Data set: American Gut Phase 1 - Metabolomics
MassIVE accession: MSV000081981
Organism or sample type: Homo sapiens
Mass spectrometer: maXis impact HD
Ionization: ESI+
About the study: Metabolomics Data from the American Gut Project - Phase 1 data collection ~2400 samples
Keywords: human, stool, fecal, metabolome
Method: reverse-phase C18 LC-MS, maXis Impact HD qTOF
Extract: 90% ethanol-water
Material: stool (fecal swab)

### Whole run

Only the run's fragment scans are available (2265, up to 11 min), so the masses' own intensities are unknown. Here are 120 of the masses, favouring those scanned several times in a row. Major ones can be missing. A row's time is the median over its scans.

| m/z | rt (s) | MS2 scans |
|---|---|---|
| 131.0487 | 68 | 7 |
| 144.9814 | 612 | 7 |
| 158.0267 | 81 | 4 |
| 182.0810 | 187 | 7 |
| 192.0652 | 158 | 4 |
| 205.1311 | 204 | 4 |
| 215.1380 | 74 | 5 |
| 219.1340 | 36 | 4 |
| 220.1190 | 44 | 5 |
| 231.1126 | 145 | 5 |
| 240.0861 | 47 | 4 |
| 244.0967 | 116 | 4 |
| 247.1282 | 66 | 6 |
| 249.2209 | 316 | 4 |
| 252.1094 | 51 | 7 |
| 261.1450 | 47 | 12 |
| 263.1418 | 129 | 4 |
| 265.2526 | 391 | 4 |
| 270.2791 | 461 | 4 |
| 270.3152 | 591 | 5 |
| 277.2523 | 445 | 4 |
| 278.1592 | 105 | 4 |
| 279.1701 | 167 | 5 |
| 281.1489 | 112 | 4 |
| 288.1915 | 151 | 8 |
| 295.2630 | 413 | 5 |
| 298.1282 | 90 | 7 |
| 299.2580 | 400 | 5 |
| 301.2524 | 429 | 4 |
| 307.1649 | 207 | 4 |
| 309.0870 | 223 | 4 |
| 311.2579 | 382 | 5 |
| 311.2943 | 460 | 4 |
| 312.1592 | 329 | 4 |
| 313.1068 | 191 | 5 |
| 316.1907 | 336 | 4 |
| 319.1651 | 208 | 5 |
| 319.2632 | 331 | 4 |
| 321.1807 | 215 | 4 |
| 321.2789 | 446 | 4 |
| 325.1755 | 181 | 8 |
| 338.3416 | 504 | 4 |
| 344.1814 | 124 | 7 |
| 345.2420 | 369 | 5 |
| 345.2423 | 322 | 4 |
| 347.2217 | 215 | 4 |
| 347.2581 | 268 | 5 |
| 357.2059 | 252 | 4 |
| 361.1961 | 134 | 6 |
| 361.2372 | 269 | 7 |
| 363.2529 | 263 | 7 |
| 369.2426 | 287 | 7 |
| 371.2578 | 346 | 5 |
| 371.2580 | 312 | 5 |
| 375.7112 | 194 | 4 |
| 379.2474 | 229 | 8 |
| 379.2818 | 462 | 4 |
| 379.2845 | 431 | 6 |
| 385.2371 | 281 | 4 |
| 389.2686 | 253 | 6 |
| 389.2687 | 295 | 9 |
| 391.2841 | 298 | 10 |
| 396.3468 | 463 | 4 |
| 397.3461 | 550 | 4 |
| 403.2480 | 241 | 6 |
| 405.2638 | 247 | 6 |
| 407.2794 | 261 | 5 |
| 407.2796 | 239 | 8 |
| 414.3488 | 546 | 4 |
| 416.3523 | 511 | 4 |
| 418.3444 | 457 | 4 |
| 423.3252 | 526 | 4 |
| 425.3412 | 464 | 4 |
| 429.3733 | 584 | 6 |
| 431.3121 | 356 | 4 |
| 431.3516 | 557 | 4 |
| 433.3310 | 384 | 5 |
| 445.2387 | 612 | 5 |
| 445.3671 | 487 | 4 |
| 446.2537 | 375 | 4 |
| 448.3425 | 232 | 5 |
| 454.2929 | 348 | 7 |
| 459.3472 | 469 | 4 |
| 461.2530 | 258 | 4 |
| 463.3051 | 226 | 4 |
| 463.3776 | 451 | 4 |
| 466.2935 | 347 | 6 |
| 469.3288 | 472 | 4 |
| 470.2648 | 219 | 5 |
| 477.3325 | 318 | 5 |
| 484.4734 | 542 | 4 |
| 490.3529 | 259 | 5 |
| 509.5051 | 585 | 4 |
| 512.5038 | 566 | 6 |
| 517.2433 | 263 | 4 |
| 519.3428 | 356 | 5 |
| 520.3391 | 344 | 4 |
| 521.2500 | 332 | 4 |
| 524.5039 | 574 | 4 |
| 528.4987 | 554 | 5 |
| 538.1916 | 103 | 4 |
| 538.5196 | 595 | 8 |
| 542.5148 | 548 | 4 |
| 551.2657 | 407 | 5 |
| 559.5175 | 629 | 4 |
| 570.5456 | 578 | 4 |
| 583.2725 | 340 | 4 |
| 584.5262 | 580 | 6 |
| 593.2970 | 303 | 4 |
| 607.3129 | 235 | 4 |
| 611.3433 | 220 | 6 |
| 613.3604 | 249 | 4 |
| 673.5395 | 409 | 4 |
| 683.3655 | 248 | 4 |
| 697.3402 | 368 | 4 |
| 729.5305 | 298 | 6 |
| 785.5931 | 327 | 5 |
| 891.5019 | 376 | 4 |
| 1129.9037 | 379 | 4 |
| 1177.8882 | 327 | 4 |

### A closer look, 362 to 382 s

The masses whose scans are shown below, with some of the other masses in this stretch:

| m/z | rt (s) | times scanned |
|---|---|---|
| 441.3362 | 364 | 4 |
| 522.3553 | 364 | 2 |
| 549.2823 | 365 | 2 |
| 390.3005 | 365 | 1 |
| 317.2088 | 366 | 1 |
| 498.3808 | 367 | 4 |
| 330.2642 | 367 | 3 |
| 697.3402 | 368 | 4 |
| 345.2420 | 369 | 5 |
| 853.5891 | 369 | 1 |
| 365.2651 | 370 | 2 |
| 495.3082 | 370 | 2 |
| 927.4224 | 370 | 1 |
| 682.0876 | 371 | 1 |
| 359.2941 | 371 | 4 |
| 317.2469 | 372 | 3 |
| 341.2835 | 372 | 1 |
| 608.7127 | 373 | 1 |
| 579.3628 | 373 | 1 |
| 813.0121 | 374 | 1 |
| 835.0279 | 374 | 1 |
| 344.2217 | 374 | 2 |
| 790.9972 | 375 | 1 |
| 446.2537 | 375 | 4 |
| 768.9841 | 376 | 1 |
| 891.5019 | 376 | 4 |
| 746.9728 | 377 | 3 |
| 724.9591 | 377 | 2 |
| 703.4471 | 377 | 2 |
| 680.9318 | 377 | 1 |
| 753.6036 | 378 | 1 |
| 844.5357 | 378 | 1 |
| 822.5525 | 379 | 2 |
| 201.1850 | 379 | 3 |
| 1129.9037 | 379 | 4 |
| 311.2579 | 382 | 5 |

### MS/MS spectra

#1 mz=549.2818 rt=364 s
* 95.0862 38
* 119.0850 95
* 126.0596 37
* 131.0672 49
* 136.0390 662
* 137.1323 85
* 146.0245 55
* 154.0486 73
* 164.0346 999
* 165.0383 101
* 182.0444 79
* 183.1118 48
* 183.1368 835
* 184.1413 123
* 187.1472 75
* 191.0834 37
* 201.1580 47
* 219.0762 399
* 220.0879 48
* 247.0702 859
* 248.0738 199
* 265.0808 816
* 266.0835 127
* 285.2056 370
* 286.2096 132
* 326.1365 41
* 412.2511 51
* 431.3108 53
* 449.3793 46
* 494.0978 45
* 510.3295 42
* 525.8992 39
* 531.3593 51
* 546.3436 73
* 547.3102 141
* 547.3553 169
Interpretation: Tentative: Antimycin A (C28H40N2O9, [M+H]+), CCCCCCC1C(=O)OC(C)C(NC(=O)c2cccc(NC=O)c2O)C(=O)OC(C)C1OC(=O)CC(C)C, or a close isomer. (Organic acids and derivatives > Carboxylic acids and derivatives).
Annotated peaks: m/z 95.0862 C7H11+; m/z 136.0390 C7H6NO2+; m/z 137.1323 C10H17+; m/z 154.0486 C7H8NO3+; m/z 164.0346 C8H6NO3+; m/z 182.0444 C8H8NO4+; m/z 183.1368 C11H19O2+; m/z 219.0762 C11H11N2O3+; m/z 247.0702 C12H11N2O4+; m/z 265.0808 C12H13N2O5+

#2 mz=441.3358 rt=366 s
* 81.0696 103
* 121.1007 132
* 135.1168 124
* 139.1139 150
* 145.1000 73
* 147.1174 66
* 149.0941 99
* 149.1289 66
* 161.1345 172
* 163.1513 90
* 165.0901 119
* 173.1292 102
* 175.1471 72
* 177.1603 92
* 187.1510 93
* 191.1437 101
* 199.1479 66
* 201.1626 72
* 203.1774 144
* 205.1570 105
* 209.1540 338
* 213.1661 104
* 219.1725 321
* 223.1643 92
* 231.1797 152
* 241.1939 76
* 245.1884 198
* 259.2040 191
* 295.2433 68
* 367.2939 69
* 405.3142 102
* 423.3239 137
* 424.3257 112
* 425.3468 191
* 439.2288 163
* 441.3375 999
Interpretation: The ion is C29H45O3+. A better scan would help confirm this.

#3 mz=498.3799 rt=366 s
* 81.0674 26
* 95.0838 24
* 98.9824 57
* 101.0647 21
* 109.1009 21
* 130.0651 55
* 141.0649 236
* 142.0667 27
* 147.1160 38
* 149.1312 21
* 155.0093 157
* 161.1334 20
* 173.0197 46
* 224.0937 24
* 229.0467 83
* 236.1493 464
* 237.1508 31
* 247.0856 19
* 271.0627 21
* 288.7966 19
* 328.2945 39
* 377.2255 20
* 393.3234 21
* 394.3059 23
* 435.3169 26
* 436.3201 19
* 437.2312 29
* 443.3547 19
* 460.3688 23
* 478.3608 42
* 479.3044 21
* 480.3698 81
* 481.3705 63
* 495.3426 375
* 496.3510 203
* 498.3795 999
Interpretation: Best ion formula, uncertain: C28H52NO6+. A better scan would help confirm this.

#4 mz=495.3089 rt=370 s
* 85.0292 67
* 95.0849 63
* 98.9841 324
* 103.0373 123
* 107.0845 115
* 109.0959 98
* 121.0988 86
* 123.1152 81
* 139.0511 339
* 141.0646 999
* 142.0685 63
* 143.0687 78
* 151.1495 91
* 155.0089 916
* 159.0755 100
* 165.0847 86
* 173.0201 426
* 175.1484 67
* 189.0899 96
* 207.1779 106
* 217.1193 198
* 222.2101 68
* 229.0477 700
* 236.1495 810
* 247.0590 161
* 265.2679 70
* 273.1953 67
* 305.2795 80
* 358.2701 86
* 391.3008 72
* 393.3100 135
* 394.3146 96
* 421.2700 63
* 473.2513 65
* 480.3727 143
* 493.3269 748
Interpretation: Best ion formula, uncertain: C24H48O8P+. A better scan would help confirm this.

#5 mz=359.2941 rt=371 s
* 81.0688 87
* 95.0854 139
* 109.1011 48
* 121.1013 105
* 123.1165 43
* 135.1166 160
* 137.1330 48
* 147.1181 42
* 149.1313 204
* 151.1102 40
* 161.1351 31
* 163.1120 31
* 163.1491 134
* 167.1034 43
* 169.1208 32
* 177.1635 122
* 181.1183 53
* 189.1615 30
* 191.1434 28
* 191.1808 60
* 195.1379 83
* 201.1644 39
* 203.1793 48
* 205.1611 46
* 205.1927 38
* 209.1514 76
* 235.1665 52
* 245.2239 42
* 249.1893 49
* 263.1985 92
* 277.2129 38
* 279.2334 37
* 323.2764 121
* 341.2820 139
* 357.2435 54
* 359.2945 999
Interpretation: The ion is C24H39O2+. A better scan would help confirm this. Confidence 0.96.
Annotated peaks: m/z 81.0688 C6H9+; m/z 95.0854 C7H11+; m/z 109.1011 C8H13+; m/z 121.1013 C9H13+; m/z 123.1165 C9H15+; m/z 135.1166 C10H15+; m/z 137.1330 C10H17+; m/z 149.1313 C11H17+; m/z 163.1120 C11H15O+; m/z 177.1635 C13H21+; m/z 191.1434 C13H19O+; m/z 195.1379 C12H19O2+; m/z 203.1793 C15H23+; m/z 341.2820 C24H37O+ loss of H2O; m/z 359.2945 C24H39O2+ precursor

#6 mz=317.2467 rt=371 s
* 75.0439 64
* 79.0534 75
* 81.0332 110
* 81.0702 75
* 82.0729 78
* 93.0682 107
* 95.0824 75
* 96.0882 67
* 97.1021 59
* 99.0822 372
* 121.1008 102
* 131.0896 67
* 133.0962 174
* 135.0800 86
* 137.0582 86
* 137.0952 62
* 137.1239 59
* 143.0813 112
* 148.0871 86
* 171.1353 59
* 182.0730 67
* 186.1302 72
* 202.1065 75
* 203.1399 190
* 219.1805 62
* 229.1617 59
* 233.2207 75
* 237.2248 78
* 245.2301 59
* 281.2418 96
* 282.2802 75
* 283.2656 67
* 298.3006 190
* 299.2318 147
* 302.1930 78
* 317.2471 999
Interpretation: Likely formula C21H32O2 ([M+H]+, ion C21H33O2+).

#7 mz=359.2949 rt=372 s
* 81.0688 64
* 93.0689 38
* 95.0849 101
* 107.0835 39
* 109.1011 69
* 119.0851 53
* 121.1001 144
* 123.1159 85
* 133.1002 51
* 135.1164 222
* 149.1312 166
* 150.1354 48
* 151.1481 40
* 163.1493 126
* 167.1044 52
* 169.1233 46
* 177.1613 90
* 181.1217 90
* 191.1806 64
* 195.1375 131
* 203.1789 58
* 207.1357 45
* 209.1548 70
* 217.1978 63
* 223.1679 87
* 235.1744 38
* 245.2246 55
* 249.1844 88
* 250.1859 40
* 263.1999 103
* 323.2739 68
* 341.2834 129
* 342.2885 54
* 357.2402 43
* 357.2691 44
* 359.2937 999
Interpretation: Tentatively Lithocholic acid, CC(CCC(=O)O)C1CCC2C3CCC4CC(O)CCC4(C)C3CCC12C or a related isomer (C24H40O3, [M+H-H2O]+). Confidence 0.65. Likely class: Steroids and steroid derivatives.
Annotated peaks: m/z 81.0688 C6H9+; m/z 93.0689 C7H9+; m/z 95.0849 C7H11+; m/z 109.1011 C8H13+; m/z 119.0851 C9H11+; m/z 121.1001 C9H13+; m/z 123.1159 C9H15+; m/z 133.1002 C10H13+; m/z 135.1164 C10H15+; m/z 149.1312 C11H17+; m/z 151.1481 C11H19+; m/z 181.1217 C11H17O2+; m/z 195.1375 C12H19O2+; m/z 203.1789 C15H23+; m/z 223.1679 C14H23O2+; m/z 249.1844 C16H25O2+; m/z 263.1999 C17H27O2+ loss of C7H12; m/z 323.2739 C24H35+ loss of 2 H2O; m/z 341.2834 C24H37O+ loss of H2O; m/z 359.2937 C24H39O2+ precursor

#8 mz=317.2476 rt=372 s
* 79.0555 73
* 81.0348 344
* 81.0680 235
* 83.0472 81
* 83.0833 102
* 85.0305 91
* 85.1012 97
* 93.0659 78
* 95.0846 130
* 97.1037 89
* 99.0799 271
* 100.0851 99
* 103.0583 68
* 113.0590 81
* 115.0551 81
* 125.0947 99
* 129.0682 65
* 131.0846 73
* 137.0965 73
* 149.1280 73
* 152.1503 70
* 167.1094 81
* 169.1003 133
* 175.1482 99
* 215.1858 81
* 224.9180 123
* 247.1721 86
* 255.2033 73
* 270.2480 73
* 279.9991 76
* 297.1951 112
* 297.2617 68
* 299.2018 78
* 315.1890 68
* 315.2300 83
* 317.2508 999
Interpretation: Small ions: 137.0965 C9H13O+, 131.0846 C10H11+, 95.0846 C7H11+, 85.1012 C6H13+. Formula: undetermined. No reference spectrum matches.

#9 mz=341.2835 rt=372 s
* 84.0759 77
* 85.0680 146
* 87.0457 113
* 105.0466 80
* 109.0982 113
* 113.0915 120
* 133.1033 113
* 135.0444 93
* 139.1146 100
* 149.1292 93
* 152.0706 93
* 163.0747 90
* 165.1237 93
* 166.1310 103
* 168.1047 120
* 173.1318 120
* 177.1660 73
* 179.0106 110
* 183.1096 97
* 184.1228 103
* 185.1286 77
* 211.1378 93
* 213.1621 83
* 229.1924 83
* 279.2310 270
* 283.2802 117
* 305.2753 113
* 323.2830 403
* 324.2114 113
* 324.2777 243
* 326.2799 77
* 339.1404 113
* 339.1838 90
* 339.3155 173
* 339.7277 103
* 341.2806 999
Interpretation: Small ions: 173.1318 C13H17+. Formula: undetermined. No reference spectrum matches.

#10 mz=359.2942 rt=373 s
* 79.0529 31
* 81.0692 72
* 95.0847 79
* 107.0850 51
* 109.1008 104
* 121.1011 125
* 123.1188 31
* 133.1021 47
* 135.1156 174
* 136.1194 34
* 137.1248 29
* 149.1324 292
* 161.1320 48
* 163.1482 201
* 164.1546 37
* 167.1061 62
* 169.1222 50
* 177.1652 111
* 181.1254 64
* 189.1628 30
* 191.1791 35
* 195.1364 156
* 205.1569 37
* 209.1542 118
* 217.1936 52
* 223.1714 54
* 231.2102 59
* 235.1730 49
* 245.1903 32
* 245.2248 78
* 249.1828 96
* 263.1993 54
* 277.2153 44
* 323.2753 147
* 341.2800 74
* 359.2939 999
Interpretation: Tentatively Lithocholic acid, CC(CCC(=O)O)C1CCC2C3CCC4CC(O)CCC4(C)C3CCC12C (C24H40O3, [M+H-H2O]+). Confidence 0.52. Likely class: Steroids and steroid derivatives.
Structure candidates for C24H40O3 [M+H-H2O]+, most likely first: Lithocholic acid, CC(CCC(=O)O)C1CCC2C3CCC4CC(O)CCC4(C)C3CCC12C 0.52; CC(CCC(=O)O)C1CCC2C3CCC4(O)CCCCC4(C)C3CCC12C 0.04; CC(CCC(=O)O)C1CCC2C3CCC4CCCC(O)C4(C)C3CCC12C 0.04; none of these 0.40
Annotated peaks: m/z 81.0692 C6H9+; m/z 95.0847 C7H11+; m/z 107.0850 C8H11+; m/z 109.1008 C8H13+; m/z 121.1011 C9H13+; m/z 135.1156 C10H15+; m/z 149.1324 C11H17+; m/z 161.1320 C12H17+; m/z 163.1482 C12H19+; m/z 167.1061 C10H15O2+; m/z 169.1222 C10H17O2+; m/z 189.1628 C14H21+; m/z 191.1791 C14H23+; m/z 231.2102 C17H27+; m/z 245.1903 C17H25O+; m/z 245.2248 C18H29+; m/z 263.1993 C17H27O2+ loss of C7H12; m/z 277.2153 C18H29O2+ loss of C6H10; m/z 359.2939 C24H39O2+ precursor

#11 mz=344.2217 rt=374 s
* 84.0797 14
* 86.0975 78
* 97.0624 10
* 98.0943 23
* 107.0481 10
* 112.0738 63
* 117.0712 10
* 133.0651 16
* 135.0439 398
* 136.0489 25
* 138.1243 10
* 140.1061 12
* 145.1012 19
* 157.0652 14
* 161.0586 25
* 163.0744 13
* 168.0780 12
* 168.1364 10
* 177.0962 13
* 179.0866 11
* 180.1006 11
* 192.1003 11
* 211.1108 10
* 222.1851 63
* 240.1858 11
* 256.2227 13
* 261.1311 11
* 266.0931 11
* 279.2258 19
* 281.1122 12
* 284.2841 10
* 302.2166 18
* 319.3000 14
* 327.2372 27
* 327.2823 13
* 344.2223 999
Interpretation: Tentatively Piperolein B, O=C(CCCCCCC=Cc1ccc2c(c1)OCO2)N1CCCCC1 or a related isomer (C21H29NO3, [M+H]+). Confidence 0.58. Likely class: Benzodioxoles.
Structure candidates for C21H29NO3 [M+H]+, most likely first: Piperolein B, O=C(CCCCCCC=Cc1ccc2c(c1)OCO2)N1CCCCC1 0.43; O=C(CCCCCCCC=Cc1ccc2c(c1)OCO2)N1CCCC1 0.07; none of these 0.50
Annotated peaks: m/z 133.0651 C9H9O+; m/z 135.0439 C8H7O2+; m/z 145.1012 C11H13+; m/z 161.0586 C10H9O2+; m/z 222.1851 C14H24NO+; m/z 344.2223 C21H30NO3+ precursor

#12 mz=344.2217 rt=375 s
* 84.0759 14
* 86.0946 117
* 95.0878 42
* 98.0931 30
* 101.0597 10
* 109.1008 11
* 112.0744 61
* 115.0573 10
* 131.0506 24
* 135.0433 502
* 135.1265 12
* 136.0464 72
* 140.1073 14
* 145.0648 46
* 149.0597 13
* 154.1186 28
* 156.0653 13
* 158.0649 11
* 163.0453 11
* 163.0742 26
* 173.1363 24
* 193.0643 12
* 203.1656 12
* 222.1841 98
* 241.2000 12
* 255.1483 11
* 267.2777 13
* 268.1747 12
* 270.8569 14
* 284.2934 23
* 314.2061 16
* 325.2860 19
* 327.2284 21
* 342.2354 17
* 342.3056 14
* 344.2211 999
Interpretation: Tentatively Piperolein B, O=C(CCCCCCC=Cc1ccc2c(c1)OCO2)N1CCCCC1 or a related isomer (C21H29NO3, [M+H]+). A better scan would help confirm this. Confidence 0.54.
Structure candidates for C21H29NO3 [M+H]+, most likely first: Piperolein B, O=C(CCCCCCC=Cc1ccc2c(c1)OCO2)N1CCCCC1 0.39; O=C(CCCCCCCC=Cc1ccc2c(c1)OCO2)N1CCCC1 0.06; none of these 0.55
Annotated peaks: m/z 112.0744 C6H10NO+; m/z 135.0433 C8H7O2+; m/z 145.0648 C10H9O+; m/z 163.0742 C10H11O2+; m/z 222.1841 C14H24NO+; m/z 344.2211 C21H30NO3+ precursor

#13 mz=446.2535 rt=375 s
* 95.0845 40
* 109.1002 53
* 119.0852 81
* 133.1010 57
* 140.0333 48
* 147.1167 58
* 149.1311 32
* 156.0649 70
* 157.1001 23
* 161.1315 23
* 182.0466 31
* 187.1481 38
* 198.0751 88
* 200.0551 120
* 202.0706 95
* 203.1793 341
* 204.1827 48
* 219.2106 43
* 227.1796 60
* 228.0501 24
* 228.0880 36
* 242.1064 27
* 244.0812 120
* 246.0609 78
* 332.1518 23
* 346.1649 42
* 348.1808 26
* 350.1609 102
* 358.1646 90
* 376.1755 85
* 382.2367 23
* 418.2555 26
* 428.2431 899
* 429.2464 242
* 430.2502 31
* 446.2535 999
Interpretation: C25H35NO6, [M+H]+, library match (level 2). SMILES CC=C(C)C1C=CC2CC(C)CC(C)C2C1C(O)=C1C(=O)NC(CC(C)(O)C(=O)O)C1=O. Compound class: Lipids and lipid-like molecules / Prenol lipids.
Annotated peaks: m/z 95.0845 C7H11+; m/z 109.1002 C8H13+; m/z 119.0852 C9H11+; m/z 147.1167 C11H15+; m/z 156.0649 C7H10NO3+; m/z 187.1481 C14H19+; m/z 198.0751 C9H12NO4+; m/z 200.0551 C8H10NO5+; m/z 202.0706 C8H12NO5+; m/z 203.1793 C15H23+; m/z 219.2106 C16H27+; m/z 227.1796 C17H23+; m/z 228.0501 C9H10NO6+; m/z 244.0812 C10H14NO6+; m/z 346.1649 C19H24NO5+; m/z 348.1808 C19H26NO5+ loss of C6H10O; m/z 358.1646 C20H24NO5+ loss of C5H12O; m/z 376.1755 C20H26NO6+ loss of C5H10; m/z 382.2367 C24H32NO3+ loss of CH2O2 + H2O; m/z 428.2431 C25H34NO5+ loss of H2O; m/z 446.2535 C25H36NO6+ precursor

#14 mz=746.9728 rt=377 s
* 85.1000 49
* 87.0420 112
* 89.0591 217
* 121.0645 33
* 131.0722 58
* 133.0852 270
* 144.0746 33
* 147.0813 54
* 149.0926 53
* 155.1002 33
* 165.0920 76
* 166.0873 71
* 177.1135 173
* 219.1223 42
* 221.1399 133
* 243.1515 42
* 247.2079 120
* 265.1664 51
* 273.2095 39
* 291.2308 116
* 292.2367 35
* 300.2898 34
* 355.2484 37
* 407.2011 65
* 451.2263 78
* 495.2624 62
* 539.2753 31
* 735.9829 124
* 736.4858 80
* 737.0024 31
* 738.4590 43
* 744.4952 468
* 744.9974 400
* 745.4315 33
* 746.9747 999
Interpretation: Small ions: 121.0645 C8H9O+, 89.0591 C4H9O2+. Formula: undetermined. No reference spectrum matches.

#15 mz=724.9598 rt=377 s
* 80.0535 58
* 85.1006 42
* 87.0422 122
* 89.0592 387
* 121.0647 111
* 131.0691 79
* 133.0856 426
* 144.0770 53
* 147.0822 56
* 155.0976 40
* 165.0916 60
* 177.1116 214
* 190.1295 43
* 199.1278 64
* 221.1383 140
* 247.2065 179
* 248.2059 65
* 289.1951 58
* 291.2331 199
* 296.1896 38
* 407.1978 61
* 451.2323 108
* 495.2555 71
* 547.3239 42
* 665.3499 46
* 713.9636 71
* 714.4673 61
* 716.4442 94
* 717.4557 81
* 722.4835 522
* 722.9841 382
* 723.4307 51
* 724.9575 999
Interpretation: Small ions: 133.0856 C6H13O3+, 121.0647 C8H9O+, 89.0592 C4H9O2+, 85.1006 C6H13+. Formula: undetermined. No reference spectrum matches.

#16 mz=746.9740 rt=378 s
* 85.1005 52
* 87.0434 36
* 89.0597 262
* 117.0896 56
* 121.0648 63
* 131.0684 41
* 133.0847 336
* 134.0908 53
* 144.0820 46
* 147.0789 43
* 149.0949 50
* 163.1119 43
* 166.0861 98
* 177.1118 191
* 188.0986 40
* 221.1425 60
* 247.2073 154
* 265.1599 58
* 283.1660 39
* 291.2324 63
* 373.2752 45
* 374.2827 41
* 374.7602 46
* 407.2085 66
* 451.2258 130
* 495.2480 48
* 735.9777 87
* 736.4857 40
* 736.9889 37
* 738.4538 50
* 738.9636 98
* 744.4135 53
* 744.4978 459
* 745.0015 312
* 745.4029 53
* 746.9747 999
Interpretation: Small ions: 163.1119 C11H15O+, 121.0648 C8H9O+, 89.0597 C4H9O2+, 87.0434 C4H7O2+, 85.1005 C6H13+. Formula: undetermined. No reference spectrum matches.

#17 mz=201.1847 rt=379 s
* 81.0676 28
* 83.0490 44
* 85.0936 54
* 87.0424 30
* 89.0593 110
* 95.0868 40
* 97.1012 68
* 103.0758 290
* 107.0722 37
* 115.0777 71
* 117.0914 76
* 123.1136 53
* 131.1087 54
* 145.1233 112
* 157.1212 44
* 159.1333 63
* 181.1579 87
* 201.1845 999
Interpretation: Likely formula C12H24O2 ([M+H]+, ion C12H25O2+). Confidence 0.85.
Annotated peaks: m/z 83.0490 C5H7O+; m/z 97.1012 C7H13+; m/z 103.0758 C5H11O2+ loss of C7H14; m/z 117.0914 C6H13O2+ loss of C6H12; m/z 157.1212 C9H17O2+ loss of C3H8; m/z 201.1845 C12H25O2+ precursor

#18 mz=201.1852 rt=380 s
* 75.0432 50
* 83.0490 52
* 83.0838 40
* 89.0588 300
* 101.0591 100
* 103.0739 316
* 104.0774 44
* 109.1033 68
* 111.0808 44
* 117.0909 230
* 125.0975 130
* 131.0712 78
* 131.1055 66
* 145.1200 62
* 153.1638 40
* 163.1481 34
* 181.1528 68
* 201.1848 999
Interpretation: The ion is C12H25O2+. A better scan would help confirm this.

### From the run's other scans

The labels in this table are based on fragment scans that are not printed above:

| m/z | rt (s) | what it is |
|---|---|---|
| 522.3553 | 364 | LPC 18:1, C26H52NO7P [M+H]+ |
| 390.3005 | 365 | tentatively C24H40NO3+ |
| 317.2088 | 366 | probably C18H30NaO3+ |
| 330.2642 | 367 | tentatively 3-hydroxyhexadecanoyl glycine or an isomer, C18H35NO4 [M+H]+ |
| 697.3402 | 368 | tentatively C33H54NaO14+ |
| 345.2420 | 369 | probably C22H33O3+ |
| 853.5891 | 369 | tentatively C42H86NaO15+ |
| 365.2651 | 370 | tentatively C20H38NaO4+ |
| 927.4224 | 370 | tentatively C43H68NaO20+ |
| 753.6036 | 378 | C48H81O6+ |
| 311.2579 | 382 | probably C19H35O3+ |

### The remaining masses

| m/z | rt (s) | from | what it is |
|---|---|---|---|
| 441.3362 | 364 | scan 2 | probably C29H45O3+ |
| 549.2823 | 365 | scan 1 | tentatively Antimycin A or an isomer, C28H40N2O9 [M+H]+ |
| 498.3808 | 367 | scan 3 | tentatively C28H52NO6+ |
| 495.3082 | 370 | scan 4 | tentatively C24H48O8P+ |
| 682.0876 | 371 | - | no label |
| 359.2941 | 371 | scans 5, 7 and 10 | tentatively Lithocholic acid or an isomer, C24H40O3 [M+H-H2O]+ |
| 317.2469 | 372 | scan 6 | probably C21H32O2 [M+H]+ |
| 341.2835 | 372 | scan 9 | no label |
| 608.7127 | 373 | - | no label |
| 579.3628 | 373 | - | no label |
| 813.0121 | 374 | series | probably an ethoxylated polymer, one of a series 44.026 Da apart in neutral mass |
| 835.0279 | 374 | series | probably an ethoxylated polymer, one of a series 44.026 Da apart in neutral mass |
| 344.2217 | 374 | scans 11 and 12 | tentatively Piperolein B or an isomer, C21H29NO3 [M+H]+ |
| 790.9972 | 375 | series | probably an ethoxylated polymer, one of a series 44.026 Da apart in neutral mass |
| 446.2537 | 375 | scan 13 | putatively CC=C(C)C1C=CC2CC(C)CC(C)C2C1C(O)=C1C(=O)NC(CC(C)(O)C(=O)O)C1=O, C25H35NO6 [M+H]+ |
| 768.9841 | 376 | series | probably an ethoxylated polymer, one of a series 44.026 Da apart in neutral mass |
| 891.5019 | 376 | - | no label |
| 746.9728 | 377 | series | probably an ethoxylated polymer, one of a series 44.026 Da apart in neutral mass |
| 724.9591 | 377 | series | probably an ethoxylated polymer, one of a series 44.026 Da apart in neutral mass |
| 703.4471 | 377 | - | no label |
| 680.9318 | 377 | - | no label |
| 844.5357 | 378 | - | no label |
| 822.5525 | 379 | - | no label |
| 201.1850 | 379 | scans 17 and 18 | probably C12H24O2 [M+H]+ |
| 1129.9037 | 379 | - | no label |